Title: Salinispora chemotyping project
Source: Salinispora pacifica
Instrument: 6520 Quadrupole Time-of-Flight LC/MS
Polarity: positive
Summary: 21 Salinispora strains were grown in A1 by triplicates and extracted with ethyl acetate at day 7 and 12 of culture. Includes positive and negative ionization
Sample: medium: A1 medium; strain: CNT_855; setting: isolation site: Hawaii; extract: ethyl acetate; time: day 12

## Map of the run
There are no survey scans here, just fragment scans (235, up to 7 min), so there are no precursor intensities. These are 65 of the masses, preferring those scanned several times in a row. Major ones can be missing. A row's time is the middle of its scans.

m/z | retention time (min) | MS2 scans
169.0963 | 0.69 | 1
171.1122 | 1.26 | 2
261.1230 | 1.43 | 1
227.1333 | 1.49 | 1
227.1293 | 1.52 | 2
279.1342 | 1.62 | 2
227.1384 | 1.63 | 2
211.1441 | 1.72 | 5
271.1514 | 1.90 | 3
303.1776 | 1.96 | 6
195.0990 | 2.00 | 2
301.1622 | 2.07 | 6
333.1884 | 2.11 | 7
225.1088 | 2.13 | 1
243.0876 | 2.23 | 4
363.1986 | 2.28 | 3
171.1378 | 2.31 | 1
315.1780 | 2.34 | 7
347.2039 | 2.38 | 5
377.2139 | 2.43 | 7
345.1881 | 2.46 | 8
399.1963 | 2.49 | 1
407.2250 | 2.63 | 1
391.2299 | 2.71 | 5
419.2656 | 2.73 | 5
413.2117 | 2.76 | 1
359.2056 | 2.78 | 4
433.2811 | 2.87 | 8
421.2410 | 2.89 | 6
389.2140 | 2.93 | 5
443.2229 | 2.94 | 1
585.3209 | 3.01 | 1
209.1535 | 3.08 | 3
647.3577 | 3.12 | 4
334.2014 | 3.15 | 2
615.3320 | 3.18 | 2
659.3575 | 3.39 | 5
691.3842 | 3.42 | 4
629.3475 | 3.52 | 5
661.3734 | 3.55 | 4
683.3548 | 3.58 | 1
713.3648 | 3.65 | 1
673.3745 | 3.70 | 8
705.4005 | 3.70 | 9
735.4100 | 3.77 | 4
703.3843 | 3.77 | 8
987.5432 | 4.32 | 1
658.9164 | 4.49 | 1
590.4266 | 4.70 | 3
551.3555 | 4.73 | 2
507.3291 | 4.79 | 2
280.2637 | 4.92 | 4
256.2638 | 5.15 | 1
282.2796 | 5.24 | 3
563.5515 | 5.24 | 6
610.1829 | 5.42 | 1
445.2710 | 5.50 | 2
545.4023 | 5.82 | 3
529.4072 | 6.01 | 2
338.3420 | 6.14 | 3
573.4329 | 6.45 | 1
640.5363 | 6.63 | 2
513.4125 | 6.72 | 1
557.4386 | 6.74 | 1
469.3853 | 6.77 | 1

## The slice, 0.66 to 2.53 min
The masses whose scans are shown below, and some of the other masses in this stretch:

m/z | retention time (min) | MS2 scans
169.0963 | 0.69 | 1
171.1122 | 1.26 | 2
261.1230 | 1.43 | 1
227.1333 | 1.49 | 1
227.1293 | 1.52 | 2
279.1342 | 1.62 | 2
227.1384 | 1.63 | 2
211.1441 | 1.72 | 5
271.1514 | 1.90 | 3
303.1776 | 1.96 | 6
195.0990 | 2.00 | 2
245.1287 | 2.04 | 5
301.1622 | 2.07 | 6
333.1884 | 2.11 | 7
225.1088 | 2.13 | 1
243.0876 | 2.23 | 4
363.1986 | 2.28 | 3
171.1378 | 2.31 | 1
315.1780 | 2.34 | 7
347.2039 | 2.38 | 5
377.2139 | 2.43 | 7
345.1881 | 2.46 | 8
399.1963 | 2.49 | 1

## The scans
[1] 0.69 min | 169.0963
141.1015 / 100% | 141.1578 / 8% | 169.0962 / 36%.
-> Best ion formula, uncertain: C8H13N2O2+. A better scan would help confirm this.
Peaks: 169.0962 C8H13N2O2+ precursor; 141.1015 C7H13N2O+ (loss of CO)

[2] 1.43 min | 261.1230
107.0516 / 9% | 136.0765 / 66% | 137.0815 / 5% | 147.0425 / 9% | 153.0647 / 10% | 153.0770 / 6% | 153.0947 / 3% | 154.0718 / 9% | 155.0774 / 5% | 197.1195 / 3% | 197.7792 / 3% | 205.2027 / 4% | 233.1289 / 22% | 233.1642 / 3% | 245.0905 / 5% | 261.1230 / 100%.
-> Likely cyclo(tyrosyl-prolyl), O=C1NC(Cc2ccc(O)cc2)C(=O)N2CCCC12 or a close isomer (C14H16N2O3, [M+H]+). Class: Carboxylic acids and derivatives. A better scan would help confirm this.
Peaks: 261.1230 C14H17N2O3+ precursor; 245.0905 C13H13N2O3+ (loss of CH4); 233.1289 C13H17N2O2+ (loss of CO); 153.0647 C7H9N2O2+; 136.0765 C8H10NO+

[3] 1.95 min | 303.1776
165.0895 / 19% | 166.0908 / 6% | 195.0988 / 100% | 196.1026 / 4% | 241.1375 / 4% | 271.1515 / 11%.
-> Ion formula C11H23N6O4+; adduct and structure open.
Peaks: 271.1515 C10H19N6O3+ (loss of CH4O); 195.0988 C9H13N3O2+•

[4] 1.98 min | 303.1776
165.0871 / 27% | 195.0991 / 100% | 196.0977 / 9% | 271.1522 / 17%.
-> Ion formula C11H23N6O4+; adduct and structure open.
Peaks: 271.1522 C10H19N6O3+ (loss of CH4O); 195.0991 C9H13N3O2+•

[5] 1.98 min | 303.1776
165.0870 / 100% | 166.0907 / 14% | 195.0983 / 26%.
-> Ion formula C11H23N6O4+; adduct and structure open.

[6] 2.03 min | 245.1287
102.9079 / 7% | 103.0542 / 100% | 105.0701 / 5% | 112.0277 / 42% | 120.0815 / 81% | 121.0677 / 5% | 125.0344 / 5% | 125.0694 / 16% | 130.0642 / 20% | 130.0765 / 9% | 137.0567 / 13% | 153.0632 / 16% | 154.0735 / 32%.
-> Ion formula C14H17N2O2+; adduct and structure open.
Peaks: 154.0735 C7H10N2O2+•; 130.0642 C9H8N+; 125.0344 C5H5N2O2+; 120.0815 C8H10N+; 112.0277 C4H4N2O2+•; 105.0701 C8H9+; 103.0542 C8H7+

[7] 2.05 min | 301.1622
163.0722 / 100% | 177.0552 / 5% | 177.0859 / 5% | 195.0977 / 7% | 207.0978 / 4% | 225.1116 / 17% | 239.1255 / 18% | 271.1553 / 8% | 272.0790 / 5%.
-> C11H21N6O4+; most likely C11H20N6O4 as [M+H]+. No structure assigned.
Peaks: 239.1255 C9H15N6O2+ (loss of C2H6O2); 225.1116 C10H15N3O3+•; 207.0978 C8H11N6O+; 195.0977 C7H11N6O+; 177.0859 C6H13N2O4+
Structure candidates, most likely first: COCNc1nc(N(CO)COC)nc(N(CO)COC)n1 as [M+H-H2O]+: 0.18; COCNc1nc(NC(C)=O)nc(N(COC)COC)n1 as [M+H]+: 0.07; COCN(CO)c1nc(NCO)nc(N(COC)COC)n1 as [M+H-H2O]+: 0.06; COCNc1nc(N(C)COC)nc(N(C=O)COC)n1 as [M+H]+: 0.04; none of these: 0.65

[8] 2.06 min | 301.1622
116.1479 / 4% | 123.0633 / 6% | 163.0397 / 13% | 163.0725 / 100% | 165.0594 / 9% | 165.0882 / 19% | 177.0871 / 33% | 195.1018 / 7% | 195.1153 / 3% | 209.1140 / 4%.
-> C11H21N6O4+; most likely C11H20N6O4 as [M+H]+. No structure assigned.
Peaks: 177.0871 C6H13N2O4+; 165.0882 C6H9N6+; 163.0725 C6H7N6+
Structure candidates, most likely first: COCNc1nc(N(CO)COC)nc(N(CO)COC)n1 as [M+H-H2O]+: 0.18; COCNc1nc(NC(C)=O)nc(N(COC)COC)n1 as [M+H]+: 0.07; COCN(CO)c1nc(NCO)nc(N(COC)COC)n1 as [M+H-H2O]+: 0.06; COCNc1nc(N(C)COC)nc(N(C=O)COC)n1 as [M+H]+: 0.04; none of these: 0.65

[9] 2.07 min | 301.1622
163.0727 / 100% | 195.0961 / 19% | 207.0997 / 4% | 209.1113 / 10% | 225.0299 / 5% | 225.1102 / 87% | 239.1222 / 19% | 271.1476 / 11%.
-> C11H21N6O4+; most likely C11H20N6O4 as [M+H]+. No structure assigned.
Peaks: 163.0727 C6H7N6+
Structure candidates, most likely first: COCNc1nc(N(CO)COC)nc(N(CO)COC)n1 as [M+H-H2O]+: 0.18; COCNc1nc(NC(C)=O)nc(N(COC)COC)n1 as [M+H]+: 0.07; COCN(CO)c1nc(NCO)nc(N(COC)COC)n1 as [M+H-H2O]+: 0.06; COCNc1nc(N(C)COC)nc(N(C=O)COC)n1 as [M+H]+: 0.04; none of these: 0.65

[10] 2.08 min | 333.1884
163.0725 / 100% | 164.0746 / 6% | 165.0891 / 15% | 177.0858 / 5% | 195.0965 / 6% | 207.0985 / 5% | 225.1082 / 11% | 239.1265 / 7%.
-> C12H25N6O5+; most likely C12H24N6O5 as [M+H]+. No structure assigned.
Peaks: 207.0985 C7H15N2O5+; 195.0965 C6H15N2O5+; 177.0858 C6H13N2O4+; 163.0725 C6H7N6+
Structure candidates for C12H24N6O5 [M+H]+, most likely first: COCN(COC)c1nc(NCO)nc(N(COC)COC)n1: 0.47; COCNc1nc(N(CO)COC)nc(N(COC)COC)n1: 0.30; none of these: 0.23

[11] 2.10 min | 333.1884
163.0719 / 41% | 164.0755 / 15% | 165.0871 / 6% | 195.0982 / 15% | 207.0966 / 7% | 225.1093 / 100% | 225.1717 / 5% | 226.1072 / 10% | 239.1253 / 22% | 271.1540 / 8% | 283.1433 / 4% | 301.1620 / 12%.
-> C12H25N6O5+; most likely C12H24N6O5 as [M+H]+. No structure assigned.
Peaks: 301.1620 C11H21N6O4+ (loss of CH4O); 239.1253 C9H15N6O2+; 225.1717 C11H21N4O+; 225.1093 C10H15N3O3+•; 207.0966 C7H15N2O5+; 195.0982 C6H15N2O5+
Structure candidates for C12H24N6O5 [M+H]+, most likely first: COCN(COC)c1nc(NCO)nc(N(COC)COC)n1: 0.47; COCNc1nc(N(CO)COC)nc(N(COC)COC)n1: 0.30; none of these: 0.23

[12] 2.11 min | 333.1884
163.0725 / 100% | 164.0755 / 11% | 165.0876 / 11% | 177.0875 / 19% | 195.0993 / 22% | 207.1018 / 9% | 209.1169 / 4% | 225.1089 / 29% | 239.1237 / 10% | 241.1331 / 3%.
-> C12H25N6O5+; most likely C12H24N6O5 as [M+H]+. No structure assigned.
Peaks: 239.1237 C9H15N6O2+; 225.1089 C10H15N3O3+•; 195.0993 C9H13N3O2+•; 163.0725 C6H7N6+
Structure candidates for C12H24N6O5 [M+H]+, most likely first: COCN(COC)c1nc(NCO)nc(N(COC)COC)n1: 0.47; COCNc1nc(N(CO)COC)nc(N(COC)COC)n1: 0.30; none of these: 0.23

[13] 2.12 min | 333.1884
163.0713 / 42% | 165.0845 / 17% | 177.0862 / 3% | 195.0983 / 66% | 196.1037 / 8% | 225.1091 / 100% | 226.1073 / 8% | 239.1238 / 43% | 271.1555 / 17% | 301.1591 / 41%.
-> C12H25N6O5+; most likely C12H24N6O5 as [M+H]+. No structure assigned.
Peaks: 301.1591 C11H21N6O4+ (loss of CH4O); 239.1238 C9H15N6O2+; 225.1091 C10H15N3O3+•; 195.0983 C6H15N2O5+
Structure candidates for C12H24N6O5 [M+H]+, most likely first: COCN(COC)c1nc(NCO)nc(N(COC)COC)n1: 0.47; COCNc1nc(N(CO)COC)nc(N(COC)COC)n1: 0.30; none of these: 0.23

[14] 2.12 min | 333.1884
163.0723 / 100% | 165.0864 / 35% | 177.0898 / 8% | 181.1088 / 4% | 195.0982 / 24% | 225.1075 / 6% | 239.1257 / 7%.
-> C12H25N6O5+; most likely C12H24N6O5 as [M+H]+. No structure assigned.
Peaks: 239.1257 C9H15N6O2+; 195.0982 C6H15N2O5+; 165.0864 C5H13N2O4+
Structure candidates for C12H24N6O5 [M+H]+, most likely first: COCN(COC)c1nc(NCO)nc(N(COC)COC)n1: 0.47; COCNc1nc(N(CO)COC)nc(N(COC)COC)n1: 0.30; none of these: 0.23

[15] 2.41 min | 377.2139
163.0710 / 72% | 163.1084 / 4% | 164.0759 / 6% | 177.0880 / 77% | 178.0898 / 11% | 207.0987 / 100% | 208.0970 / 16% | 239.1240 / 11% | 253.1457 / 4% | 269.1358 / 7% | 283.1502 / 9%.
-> [M+H]+ of C14H28N6O6; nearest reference N(COC)(COC)c1nc(N(CO)COC)nc(N(COC)COC)n1, or a close isomer.
Peaks: 283.1502 C11H19N6O3+; 239.1240 C8H19N2O6+; 163.0710 C5H11N2O4+

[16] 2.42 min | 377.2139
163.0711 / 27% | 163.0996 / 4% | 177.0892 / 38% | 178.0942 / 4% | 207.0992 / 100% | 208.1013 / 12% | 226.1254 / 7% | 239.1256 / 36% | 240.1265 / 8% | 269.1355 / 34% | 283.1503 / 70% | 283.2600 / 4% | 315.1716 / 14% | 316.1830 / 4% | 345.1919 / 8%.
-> [M+H]+ of C14H28N6O6; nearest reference COCN(CO)c1nc(N(COC)COC)nc(N(COC)COC)n1, or a close isomer.
Peaks: 283.1503 C11H19N6O3+; 269.1355 C12H19N3O4+•; 207.0992 C8H11N6O+; 163.0711 C5H11N2O4+

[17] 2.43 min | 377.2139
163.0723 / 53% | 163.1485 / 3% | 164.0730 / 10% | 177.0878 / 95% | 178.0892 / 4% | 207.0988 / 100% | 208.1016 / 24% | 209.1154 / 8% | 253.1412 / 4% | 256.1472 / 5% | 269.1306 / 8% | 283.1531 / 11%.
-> [M+H]+ of C14H28N6O6; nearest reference COCN(CO)c1nc(N(COC)COC)nc(N(COC)COC)n1, or a close isomer.
Peaks: 283.1531 C13H21N3O4+•; 207.0988 C8H11N6O+; 163.0723 C6H7N6+

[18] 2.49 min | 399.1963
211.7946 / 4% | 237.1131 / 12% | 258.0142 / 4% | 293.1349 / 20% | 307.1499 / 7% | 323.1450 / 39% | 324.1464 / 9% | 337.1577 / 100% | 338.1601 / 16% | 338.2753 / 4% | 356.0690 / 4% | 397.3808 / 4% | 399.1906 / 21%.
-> Appears at about the same time as scan 15, and together they fit one molecule, C14H28N6O6, as [M+H]+ there and [M+Na]+ here. [M+Na]+ of C14H28N6O6, probably COCN(CO)c1nc(N(COC)COC)nc(N(COC)COC)n1. Another ion of the same compound would help confirm this.
Peaks: 337.1577 C12H22N6NaO4+ (loss of C2H6O2)

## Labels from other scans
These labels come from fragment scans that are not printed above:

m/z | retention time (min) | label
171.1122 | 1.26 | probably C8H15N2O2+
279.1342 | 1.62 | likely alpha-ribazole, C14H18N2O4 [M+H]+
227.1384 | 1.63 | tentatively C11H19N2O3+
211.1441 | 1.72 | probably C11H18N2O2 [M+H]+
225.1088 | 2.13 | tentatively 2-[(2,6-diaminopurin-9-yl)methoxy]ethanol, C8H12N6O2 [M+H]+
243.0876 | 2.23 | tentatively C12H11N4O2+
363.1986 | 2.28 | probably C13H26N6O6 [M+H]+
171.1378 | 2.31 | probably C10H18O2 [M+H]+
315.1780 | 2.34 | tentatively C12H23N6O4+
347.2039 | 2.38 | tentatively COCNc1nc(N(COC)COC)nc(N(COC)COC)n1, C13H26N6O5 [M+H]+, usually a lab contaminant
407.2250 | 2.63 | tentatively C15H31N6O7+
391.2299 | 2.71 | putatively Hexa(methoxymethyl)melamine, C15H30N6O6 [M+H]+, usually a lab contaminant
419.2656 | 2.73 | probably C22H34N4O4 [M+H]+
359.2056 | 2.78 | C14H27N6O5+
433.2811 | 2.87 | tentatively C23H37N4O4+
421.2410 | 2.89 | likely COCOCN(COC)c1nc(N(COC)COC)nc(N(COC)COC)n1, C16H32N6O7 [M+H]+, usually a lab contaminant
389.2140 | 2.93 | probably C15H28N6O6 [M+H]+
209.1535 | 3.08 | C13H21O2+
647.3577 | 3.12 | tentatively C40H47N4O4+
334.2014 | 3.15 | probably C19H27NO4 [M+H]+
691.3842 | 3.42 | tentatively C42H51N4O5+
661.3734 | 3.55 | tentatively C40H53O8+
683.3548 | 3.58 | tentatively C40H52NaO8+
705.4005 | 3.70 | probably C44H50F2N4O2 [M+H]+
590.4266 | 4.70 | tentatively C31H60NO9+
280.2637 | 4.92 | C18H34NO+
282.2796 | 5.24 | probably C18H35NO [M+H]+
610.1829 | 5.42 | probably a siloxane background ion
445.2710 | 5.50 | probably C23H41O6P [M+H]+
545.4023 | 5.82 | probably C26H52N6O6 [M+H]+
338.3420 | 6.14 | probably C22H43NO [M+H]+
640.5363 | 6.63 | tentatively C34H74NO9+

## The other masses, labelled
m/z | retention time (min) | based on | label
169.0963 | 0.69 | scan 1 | tentatively C8H13N2O2+
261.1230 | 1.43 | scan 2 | likely cyclo(tyrosyl-prolyl) or an isomer, C14H16N2O3 [M+H]+
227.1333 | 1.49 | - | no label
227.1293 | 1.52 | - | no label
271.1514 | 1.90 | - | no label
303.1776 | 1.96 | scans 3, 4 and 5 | C11H23N6O4+
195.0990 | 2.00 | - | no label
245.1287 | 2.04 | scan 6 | C14H17N2O2+
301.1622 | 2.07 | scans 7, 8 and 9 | probably C11H20N6O4 [M+H]+
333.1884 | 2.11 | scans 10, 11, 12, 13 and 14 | probably C12H24N6O5 [M+H]+
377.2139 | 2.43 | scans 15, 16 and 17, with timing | probably [M+H]+ of the molecule that gives 399.1963 (likely COCN(CO)c1nc(N(COC)COC)nc(N(COC)COC)n1), usually a lab contaminant
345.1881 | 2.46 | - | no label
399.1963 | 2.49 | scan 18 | likely COCN(CO)c1nc(N(COC)COC)nc(N(COC)COC)n1, C14H28N6O6 [M+Na]+, usually a lab contaminant
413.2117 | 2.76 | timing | probably [M+Na]+ of the molecule that gives 391.2299 (putatively Hexa(methoxymethyl)melamine), usually a lab contaminant
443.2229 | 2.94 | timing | probably [M+Na]+ of the molecule that gives 421.2410 (likely COCOCN(COC)c1nc(N(COC)COC)nc(N(COC)COC)n1), usually a lab contaminant
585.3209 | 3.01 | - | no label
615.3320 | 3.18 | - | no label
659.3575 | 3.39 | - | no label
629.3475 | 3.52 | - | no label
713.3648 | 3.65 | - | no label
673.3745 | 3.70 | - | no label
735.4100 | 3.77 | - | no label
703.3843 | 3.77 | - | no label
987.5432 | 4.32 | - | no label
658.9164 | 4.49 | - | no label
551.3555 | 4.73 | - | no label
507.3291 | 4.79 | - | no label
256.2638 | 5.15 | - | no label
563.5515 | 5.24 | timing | probably [2M+H]+ of the molecule that gives 282.2796 (C18H35NO)
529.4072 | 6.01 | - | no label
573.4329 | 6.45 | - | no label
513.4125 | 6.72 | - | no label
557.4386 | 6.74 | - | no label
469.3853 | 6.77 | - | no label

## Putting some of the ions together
- At 2.49 min, 2 masses probably come from one molecule, likely COCN(CO)c1nc(N(COC)COC)nc(N(COC)COC)n1 (C14H28N6O6), usually a lab contaminant: 399.1963 [M+Na]+ and 377.2139 [M+H]+.
- At 2.71 min, 2 masses probably come from one molecule, putatively Hexa(methoxymethyl)melamine (C15H30N6O6), usually a lab contaminant: 391.2299 [M+H]+ and 413.2117 [M+Na]+.
- At 2.89 min, 2 masses probably come from one molecule, likely COCOCN(COC)c1nc(N(COC)COC)nc(N(COC)COC)n1 (C16H32N6O7), usually a lab contaminant: 421.2410 [M+H]+ and 443.2229 [M+Na]+.
- At 5.24 min, 2 masses probably come from one molecule, C18H35NO: 282.2796 [M+H]+ and 563.5515 [2M+H]+.